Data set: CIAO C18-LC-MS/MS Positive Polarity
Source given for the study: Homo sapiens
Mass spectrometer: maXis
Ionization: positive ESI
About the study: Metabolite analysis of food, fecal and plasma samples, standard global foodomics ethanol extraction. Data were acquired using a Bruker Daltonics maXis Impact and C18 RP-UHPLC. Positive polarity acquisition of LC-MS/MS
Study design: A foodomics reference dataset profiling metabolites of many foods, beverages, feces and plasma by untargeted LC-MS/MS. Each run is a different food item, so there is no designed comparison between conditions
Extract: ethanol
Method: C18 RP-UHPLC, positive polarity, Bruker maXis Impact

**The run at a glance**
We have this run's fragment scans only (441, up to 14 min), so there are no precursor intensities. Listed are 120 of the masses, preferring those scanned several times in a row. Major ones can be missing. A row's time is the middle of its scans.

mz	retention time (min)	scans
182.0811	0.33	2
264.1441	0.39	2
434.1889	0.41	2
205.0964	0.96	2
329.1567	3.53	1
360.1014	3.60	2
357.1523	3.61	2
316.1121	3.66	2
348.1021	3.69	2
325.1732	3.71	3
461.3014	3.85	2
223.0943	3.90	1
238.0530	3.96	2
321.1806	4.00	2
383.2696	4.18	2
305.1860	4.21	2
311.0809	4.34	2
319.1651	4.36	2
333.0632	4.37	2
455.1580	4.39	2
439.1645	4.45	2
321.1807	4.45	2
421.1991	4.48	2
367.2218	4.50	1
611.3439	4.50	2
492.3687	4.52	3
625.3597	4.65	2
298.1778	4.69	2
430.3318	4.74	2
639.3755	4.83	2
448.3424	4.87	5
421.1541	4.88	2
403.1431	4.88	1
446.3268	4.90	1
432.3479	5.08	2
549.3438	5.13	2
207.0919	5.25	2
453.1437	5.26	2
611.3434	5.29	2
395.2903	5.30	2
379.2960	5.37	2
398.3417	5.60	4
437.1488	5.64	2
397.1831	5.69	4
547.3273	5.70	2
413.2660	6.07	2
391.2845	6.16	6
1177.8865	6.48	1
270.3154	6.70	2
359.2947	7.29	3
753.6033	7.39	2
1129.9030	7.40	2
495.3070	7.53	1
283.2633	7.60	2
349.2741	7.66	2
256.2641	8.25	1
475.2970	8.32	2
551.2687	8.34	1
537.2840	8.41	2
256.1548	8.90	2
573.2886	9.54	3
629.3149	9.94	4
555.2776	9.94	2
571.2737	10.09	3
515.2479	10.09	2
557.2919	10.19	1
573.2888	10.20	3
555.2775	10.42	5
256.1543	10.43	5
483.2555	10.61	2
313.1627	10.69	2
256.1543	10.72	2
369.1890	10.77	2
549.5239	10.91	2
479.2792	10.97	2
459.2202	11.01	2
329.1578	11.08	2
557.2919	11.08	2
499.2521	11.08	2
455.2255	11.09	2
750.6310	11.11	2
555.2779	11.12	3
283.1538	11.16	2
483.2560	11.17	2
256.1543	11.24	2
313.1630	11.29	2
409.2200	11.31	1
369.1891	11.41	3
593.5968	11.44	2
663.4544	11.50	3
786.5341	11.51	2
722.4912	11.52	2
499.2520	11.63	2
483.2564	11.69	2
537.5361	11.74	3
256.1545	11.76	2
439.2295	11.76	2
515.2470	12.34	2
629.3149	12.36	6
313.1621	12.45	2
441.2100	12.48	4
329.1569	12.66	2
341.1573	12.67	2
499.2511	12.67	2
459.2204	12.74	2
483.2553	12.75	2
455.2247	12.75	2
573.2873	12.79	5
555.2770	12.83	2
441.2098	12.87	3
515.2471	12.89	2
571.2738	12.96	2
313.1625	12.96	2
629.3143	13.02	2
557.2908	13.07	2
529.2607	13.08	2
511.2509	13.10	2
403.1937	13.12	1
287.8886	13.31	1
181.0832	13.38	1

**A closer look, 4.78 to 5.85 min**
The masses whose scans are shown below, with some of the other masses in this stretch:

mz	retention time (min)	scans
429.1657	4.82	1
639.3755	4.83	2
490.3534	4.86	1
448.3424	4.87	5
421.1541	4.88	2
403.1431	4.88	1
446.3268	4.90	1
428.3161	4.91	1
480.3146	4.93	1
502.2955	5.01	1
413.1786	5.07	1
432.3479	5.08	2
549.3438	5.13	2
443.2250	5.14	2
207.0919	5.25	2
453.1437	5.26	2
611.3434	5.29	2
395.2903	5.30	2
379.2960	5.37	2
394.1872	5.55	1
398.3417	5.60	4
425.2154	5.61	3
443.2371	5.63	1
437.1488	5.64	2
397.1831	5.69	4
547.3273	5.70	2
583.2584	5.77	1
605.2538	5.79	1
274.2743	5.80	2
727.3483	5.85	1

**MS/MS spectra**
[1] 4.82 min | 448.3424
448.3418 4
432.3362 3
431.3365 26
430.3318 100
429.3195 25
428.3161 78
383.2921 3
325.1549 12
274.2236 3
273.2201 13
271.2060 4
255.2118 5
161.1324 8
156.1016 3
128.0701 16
Ion formula C27H46NO4+; adduct and structure open.

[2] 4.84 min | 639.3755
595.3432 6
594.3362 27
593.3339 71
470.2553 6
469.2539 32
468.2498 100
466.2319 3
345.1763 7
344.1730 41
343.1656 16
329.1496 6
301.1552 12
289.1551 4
Likely formula C35H50N4O7 ([M+H]+, ion C35H51N4O7+). Estimated probability 0.93.
Peak assignments:
  m/z 329.1496 C18H21N2O4+
  m/z 343.1656 C19H23N2O4+
  m/z 344.1730 C19H24N2O4+•

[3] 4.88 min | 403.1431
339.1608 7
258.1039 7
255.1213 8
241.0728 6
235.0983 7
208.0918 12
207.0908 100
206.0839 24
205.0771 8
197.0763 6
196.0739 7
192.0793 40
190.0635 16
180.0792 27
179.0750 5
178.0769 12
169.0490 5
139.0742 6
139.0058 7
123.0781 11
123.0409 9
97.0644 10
Best ion formula, uncertain: C22H20ClN6+. Estimated probability 0.66.
Chance of each structure:
  CCC=Cc1nc(Cl)c(CO)n1Cc1ccc(-c2ccccc2-c2nn[nH]n2)cc1 as [M+H-H2O]+: 0.16
  C#CCCc1nc(Cl)c(C)n1Cc1ccc(-c2ccccc2-c2nn[nH]n2)cc1 as [M+H]+ (in silico): 0.07
  not listed: 0.77
Peak assignments:
  m/z 139.0058 C6H4ClN2+
  m/z 178.0769 C14H10+•
  m/z 192.0793 C14H10N+
  m/z 205.0771 C13H14Cl+
  m/z 206.0839 C14H10N2+•
  m/z 207.0908 C14H11N2+
  m/z 258.1039 C16H17ClN+
  m/z 339.1608 C22H19N4+ (HClN2 lost)

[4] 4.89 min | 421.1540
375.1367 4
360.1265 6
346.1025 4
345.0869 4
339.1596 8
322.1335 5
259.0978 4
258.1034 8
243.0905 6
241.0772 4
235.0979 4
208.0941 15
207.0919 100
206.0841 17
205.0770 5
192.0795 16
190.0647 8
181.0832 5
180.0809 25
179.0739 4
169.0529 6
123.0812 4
C22H21ClN6O, [M+H]+: Losartan Carboxaldehyde or an isomer (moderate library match). CCCCc1nc(Cl)c(C=O)n1Cc1ccc(-c2ccccc2-c2nn[nH]n2)cc1.
Peak assignments:
  m/z 169.0529 C8H10ClN2+
  m/z 180.0809 C13H10N+
  m/z 190.0647 C14H8N+
  m/z 192.0795 C14H10N+
  m/z 205.0770 C13H14Cl+
  m/z 206.0841 C14H10N2+•
  m/z 207.0919 C14H11N2+
  m/z 235.0979 C14H11N4+
  m/z 241.0772 C16H14Cl+
  m/z 243.0905 C17H11N2+
  m/z 258.1034 C16H17ClN+
  m/z 339.1596 C22H19N4+ (H3ClN2O lost)

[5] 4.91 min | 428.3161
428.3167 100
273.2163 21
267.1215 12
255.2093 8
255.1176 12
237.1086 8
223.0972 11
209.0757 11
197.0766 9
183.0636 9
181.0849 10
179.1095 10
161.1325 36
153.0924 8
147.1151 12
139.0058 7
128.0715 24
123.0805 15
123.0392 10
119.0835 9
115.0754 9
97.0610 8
Best ion formula, uncertain: C27H42NO3+.

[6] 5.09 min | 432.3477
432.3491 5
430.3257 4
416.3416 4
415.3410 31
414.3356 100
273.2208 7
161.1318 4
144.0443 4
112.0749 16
Likely formula C27H45NO3 ([M+H]+, ion C27H46NO3+). This scan alone may not settle the call. Estimated probability 0.85.
Chance of each structure for C27H45NO3 [M+H]+:
  Peimine, CC1CCC2N(C1)CC1C3CC4C(CC(O)C5CC(O)CCC54C)C3CCC1C2(C)O: 0.07
  CC1CNC2C(C)C3C(CC4C5CCC6CC(O)CCC6(C)C5CCC43C)OC2(O)C1: 0.07
  CC1CNC2(OC3CC4C5CCC6CC(O)CCC6(C)C5CCC4(C)C3C2C)C(O)C1: 0.04
  not listed: 0.82
Peak assignments:
  m/z 112.0749 C6H10NO+
  m/z 144.0443 C9H6NO+
  m/z 273.2208 C19H29O+
  m/z 414.3356 C27H44NO2+ (H2O lost)
  m/z 432.3491 C27H46NO3+ precursor

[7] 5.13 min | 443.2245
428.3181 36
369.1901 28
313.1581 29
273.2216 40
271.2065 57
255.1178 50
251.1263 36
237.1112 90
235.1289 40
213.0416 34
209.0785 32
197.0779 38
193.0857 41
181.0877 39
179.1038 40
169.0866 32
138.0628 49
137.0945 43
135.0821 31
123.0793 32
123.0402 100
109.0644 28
Best ion formula, uncertain: C20H36NaO9+. This scan alone may not settle the call.

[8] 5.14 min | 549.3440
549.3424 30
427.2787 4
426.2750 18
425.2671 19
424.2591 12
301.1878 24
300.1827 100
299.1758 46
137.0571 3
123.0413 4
Likely formula C32H44N4O4 ([M+H]+, ion C32H45N4O4+). Estimated probability 0.87. Likely class: Tetrapyrroles and derivatives. This scan alone may not settle the call.
Peak assignments:
  m/z 299.1758 C18H23N2O2+
  m/z 300.1827 C18H24N2O2+•
  m/z 424.2591 C25H34N3O3+
  m/z 425.2671 C27H37O4+
  m/z 426.2750 C25H36N3O3+
  m/z 549.3424 C32H45N4O4+ precursor

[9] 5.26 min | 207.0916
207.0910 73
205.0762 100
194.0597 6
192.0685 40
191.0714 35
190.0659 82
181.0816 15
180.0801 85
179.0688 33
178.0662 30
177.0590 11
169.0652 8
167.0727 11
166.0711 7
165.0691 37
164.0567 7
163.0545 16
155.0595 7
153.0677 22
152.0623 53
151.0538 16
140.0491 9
Ion formula C14H11N2+; adduct and structure open. Possibly formed in the source.

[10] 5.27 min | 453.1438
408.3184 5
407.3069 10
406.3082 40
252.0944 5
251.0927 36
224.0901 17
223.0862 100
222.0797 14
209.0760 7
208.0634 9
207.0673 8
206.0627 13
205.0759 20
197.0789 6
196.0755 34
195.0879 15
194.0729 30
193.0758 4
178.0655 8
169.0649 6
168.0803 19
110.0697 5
Likely formula C22H21ClN6O3 ([M+H]+, ion C22H22ClN6O3+). Estimated probability 0.91.
Chance of each structure for C22H21ClN6O3 [M+H]+:
  CCCCc1nc(Cl)c(C(=O)O)n1Cc1ccc(-c2ccccc2-c2nn[nH]n2)c(O)c1 (in silico): 0.09
  CCCCc1nc(Cl)c(C(=O)O)n1Cc1ccc(-c2ccc(O)cc2-c2nn[nH]n2)cc1: 0.08
  CCCCc1nc(Cl)c(C(=O)O)n1Cc1ccc(-c2cc(O)ccc2-c2nn[nH]n2)cc1 (in silico): 0.04
  not listed: 0.79
Peak assignments:
  m/z 168.0803 C12H10N+
  m/z 169.0649 C12H9O+
  m/z 178.0655 C13H8N+
  m/z 193.0758 C13H9N2+
  m/z 194.0729 C11H13ClN+
  m/z 196.0755 C13H10NO+
  m/z 205.0759 C14H9N2+
  m/z 207.0673 C11H12ClN2+
  m/z 208.0634 C10H11ClN3+
  m/z 222.0797 C13H15ClO+•
  m/z 223.0862 C14H11N2O+
  m/z 251.0927 C14H11N4O+

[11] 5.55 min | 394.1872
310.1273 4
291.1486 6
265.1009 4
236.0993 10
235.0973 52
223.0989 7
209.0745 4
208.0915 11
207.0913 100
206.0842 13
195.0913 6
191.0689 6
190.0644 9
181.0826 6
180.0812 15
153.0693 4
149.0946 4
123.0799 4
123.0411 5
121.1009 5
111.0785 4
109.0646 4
Likely formula C21H23N5O3 ([M+H]+, ion C21H24N5O3+). Estimated probability 0.74.
Peak assignments:
  m/z 109.0646 C7H9O+
  m/z 121.1009 C9H13+
  m/z 153.0693 C12H9+
  m/z 180.0812 C13H10N+
  m/z 190.0644 C14H8N+
  m/z 206.0842 C14H10N2+•
  m/z 207.0913 C14H11N2+
  m/z 235.0973 C14H11N4+
  m/z 291.1486 C19H19N2O+

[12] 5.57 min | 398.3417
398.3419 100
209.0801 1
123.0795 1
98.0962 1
Ion formula C27H44NO+; adduct and structure open. Estimated probability 0.95.
Peak assignments:
  m/z 98.0962 C6H12N+
  m/z 398.3419 C27H44NO+ precursor

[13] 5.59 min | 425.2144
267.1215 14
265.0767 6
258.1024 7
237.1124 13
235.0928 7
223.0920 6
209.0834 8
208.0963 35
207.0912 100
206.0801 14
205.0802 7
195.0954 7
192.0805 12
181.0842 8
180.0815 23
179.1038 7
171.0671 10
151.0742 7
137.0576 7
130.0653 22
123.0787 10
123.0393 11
Best ion formula, uncertain: C20H34NaO8+. The call may need more than this one scan. Much of the strong signal is not assigned to this ion.

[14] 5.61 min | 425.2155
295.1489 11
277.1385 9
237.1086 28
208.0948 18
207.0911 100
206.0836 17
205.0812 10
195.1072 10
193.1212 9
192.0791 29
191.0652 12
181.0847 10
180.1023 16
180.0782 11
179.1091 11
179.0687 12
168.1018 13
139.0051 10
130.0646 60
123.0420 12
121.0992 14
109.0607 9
Fragments with one fitting formula: 168.1018 C9H14NO2+, 130.0646 C9H8N+. Commonly read as 130.0646 (indole methylene), though other structures fit. Formula: undetermined. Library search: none.

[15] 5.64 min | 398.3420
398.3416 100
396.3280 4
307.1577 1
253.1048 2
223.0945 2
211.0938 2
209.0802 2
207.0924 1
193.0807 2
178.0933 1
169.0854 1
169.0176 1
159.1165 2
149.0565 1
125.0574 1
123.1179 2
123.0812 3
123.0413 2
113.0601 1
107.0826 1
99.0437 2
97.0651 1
Ion formula C27H44NO+; adduct and structure open. This scan alone may not settle the call.

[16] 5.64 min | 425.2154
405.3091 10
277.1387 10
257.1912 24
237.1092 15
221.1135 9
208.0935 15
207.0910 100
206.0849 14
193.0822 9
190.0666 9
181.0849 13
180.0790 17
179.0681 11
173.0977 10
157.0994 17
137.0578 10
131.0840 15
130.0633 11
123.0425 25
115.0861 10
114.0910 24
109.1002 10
Fragments with one fitting formula: 115.0861 C5H11N2O+, 114.0910 C6H12NO+. Formula: undetermined. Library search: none.

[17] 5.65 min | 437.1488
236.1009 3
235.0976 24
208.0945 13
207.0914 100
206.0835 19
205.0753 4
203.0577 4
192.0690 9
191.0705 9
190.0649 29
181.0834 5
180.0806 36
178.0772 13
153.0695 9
Level 2: Losartan carboxylic acid | C22H21ClN6O2 | [M+H]+ | CCCCc1nc(Cl)c(C(=O)O)n1Cc1ccc(-c2ccccc2-c2nn[nH]n2)cc1.
Peak assignments:
  m/z 153.0695 C12H9+
  m/z 178.0772 C14H10+•
  m/z 180.0806 C13H10N+
  m/z 190.0649 C14H8N+
  m/z 203.0577 C8H12ClN2O2+ (*n1c(CCCC)nc(Cl)c1C(=O)O)
  m/z 205.0753 C14H9N2+
  m/z 206.0835 C14H10N2+•
  m/z 207.0914 C14H11N2+
  m/z 235.0976 C14H11N4+ (*Cc1ccc(-c2ccccc2-c2nn[nH]n2)cc1)

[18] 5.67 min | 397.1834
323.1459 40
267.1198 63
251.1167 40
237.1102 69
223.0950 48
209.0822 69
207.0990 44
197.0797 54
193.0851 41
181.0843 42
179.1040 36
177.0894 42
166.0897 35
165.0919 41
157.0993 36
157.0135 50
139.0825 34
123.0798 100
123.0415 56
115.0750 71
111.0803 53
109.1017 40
Best ion formula, uncertain: C18H30NaO8+. The call may need more than this one scan. Estimated probability 0.60.
Peak assignments:
  m/z 109.1017 C8H13+
  m/z 111.0803 C7H11O+
  m/z 115.0750 C6H11O2+
  m/z 157.0135 C6H5O5+
  m/z 179.1040 C9H16NaO2+
  m/z 193.0851 C11H13O3+
  m/z 207.0990 C10H16NaO3+
  m/z 223.0950 C12H15O4+
  m/z 267.1198 C12H20NaO5+
  m/z 323.1459 C15H24NaO6+ (C3H6O2 lost)

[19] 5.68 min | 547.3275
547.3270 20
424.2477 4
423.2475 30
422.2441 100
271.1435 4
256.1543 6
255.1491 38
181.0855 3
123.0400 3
Likely formula C32H42N4O4 ([M+H]+, ion C32H43N4O4+). Estimated probability 0.78.
Peak assignments:
  m/z 255.1491 C16H19N2O+
  m/z 547.3270 C32H43N4O4+ precursor

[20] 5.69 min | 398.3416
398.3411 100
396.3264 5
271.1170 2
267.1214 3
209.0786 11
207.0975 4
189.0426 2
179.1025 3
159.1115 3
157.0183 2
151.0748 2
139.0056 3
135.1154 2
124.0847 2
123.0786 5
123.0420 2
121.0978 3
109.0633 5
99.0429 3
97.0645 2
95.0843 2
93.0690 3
Ion formula C27H44NO+; adduct and structure open. This scan alone may not settle the call.

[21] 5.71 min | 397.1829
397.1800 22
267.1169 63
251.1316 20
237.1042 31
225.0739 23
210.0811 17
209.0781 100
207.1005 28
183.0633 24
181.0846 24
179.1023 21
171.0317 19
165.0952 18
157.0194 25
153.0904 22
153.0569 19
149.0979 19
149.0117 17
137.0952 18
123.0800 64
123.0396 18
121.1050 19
Formula: undetermined. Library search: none.

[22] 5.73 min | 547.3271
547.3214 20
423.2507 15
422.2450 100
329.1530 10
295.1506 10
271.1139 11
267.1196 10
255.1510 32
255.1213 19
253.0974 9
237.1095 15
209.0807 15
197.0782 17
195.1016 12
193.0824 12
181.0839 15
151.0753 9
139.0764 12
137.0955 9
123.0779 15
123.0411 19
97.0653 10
Likely formula C32H42N4O4 ([M+H]+, ion C32H43N4O4+). This scan alone may not settle the call. Estimated probability 0.75.
Peak assignments:
  m/z 97.0653 C6H9O+
  m/z 137.0955 C9H13O+
  m/z 151.0753 C9H11O2+
  m/z 253.0974 C15H13N2O2+
  m/z 329.1530 C23H21O2+
  m/z 422.2450 C27H34O4+•
  m/z 547.3214 C32H43N4O4+ precursor

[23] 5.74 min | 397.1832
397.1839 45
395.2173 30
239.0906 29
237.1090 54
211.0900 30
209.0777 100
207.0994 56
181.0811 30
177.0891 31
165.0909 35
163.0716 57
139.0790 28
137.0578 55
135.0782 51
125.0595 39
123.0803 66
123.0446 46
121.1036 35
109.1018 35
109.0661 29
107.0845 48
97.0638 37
Fragments with one fitting formula: 165.0909 C10H13O2+, 125.0595 C7H9O2+. Formula: undetermined. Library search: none.

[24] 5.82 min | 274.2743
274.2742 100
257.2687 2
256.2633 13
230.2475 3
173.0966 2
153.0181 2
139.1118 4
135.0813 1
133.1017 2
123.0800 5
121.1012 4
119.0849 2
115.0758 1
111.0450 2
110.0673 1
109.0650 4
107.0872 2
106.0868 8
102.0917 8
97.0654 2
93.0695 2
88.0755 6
Ion formula C16H36NO2+; adduct and structure open. Estimated probability 1.00.
Peak assignments:
  m/z 93.0695 C7H9+
  m/z 97.0654 C6H9O+
  m/z 115.0758 C6H11O2+
  m/z 121.1012 C9H13+
  m/z 139.1118 C9H15O+
  m/z 230.2475 C14H32NO+ (C2H4O lost)
  m/z 256.2633 C16H34NO+ (H2O lost)
  m/z 274.2742 C16H36NO2+ precursor

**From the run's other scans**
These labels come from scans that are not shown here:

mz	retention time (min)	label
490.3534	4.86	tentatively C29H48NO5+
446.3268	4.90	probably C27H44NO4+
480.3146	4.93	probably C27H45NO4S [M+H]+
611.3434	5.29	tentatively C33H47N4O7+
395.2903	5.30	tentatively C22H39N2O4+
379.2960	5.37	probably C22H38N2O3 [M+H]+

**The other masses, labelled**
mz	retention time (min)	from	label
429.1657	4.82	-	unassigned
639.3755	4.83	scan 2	probably C35H50N4O7 [M+H]+
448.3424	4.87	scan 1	probably C27H46NO4+
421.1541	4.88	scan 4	tentatively Losartan Carboxaldehyde or an isomer, C22H21ClN6O [M+H]+
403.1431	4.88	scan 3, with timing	probably [M+H-H2O]+ of the molecule that gives 421.1541 (tentatively Losartan Carboxaldehyde or an isomer)
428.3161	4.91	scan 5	tentatively C27H42NO3+
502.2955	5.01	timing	probably [M+Na]+ of the molecule that gives 480.3146 (C27H45NO4S)
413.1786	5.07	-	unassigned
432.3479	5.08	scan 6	probably C27H45NO3 [M+H]+
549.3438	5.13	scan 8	probably C32H44N4O4 [M+H]+
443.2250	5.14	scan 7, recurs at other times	tentatively C20H36NaO9+ (perhaps background, or a peak's tail)
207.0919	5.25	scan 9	probably C14H11N2+
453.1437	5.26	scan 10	probably C22H21ClN6O3 [M+H]+
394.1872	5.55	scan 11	probably C21H23N5O3 [M+H]+
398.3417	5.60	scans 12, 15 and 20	C27H44NO+
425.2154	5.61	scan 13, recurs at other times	tentatively C20H34NaO8+ (the spectrum may be mixed) (perhaps background, or a peak's tail)
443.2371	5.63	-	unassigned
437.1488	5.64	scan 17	putatively Losartan carboxylic acid, C22H21ClN6O2 [M+H]+
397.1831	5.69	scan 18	tentatively C18H30NaO8+
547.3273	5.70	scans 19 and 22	probably C32H42N4O4 [M+H]+
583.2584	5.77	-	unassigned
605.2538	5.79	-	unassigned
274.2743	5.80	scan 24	C16H36NO2+
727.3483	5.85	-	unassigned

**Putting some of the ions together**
- At 4.88 min, 2 masses probably come from one molecule, tentatively Losartan Carboxaldehyde or an isomer (C22H21ClN6O): 421.1541 [M+H]+ and 403.1431 [M+H-H2O]+.
- At 4.93 min, 2 masses probably come from one molecule, C27H45NO4S: 480.3146 [M+H]+ and 502.2955 [M+Na]+.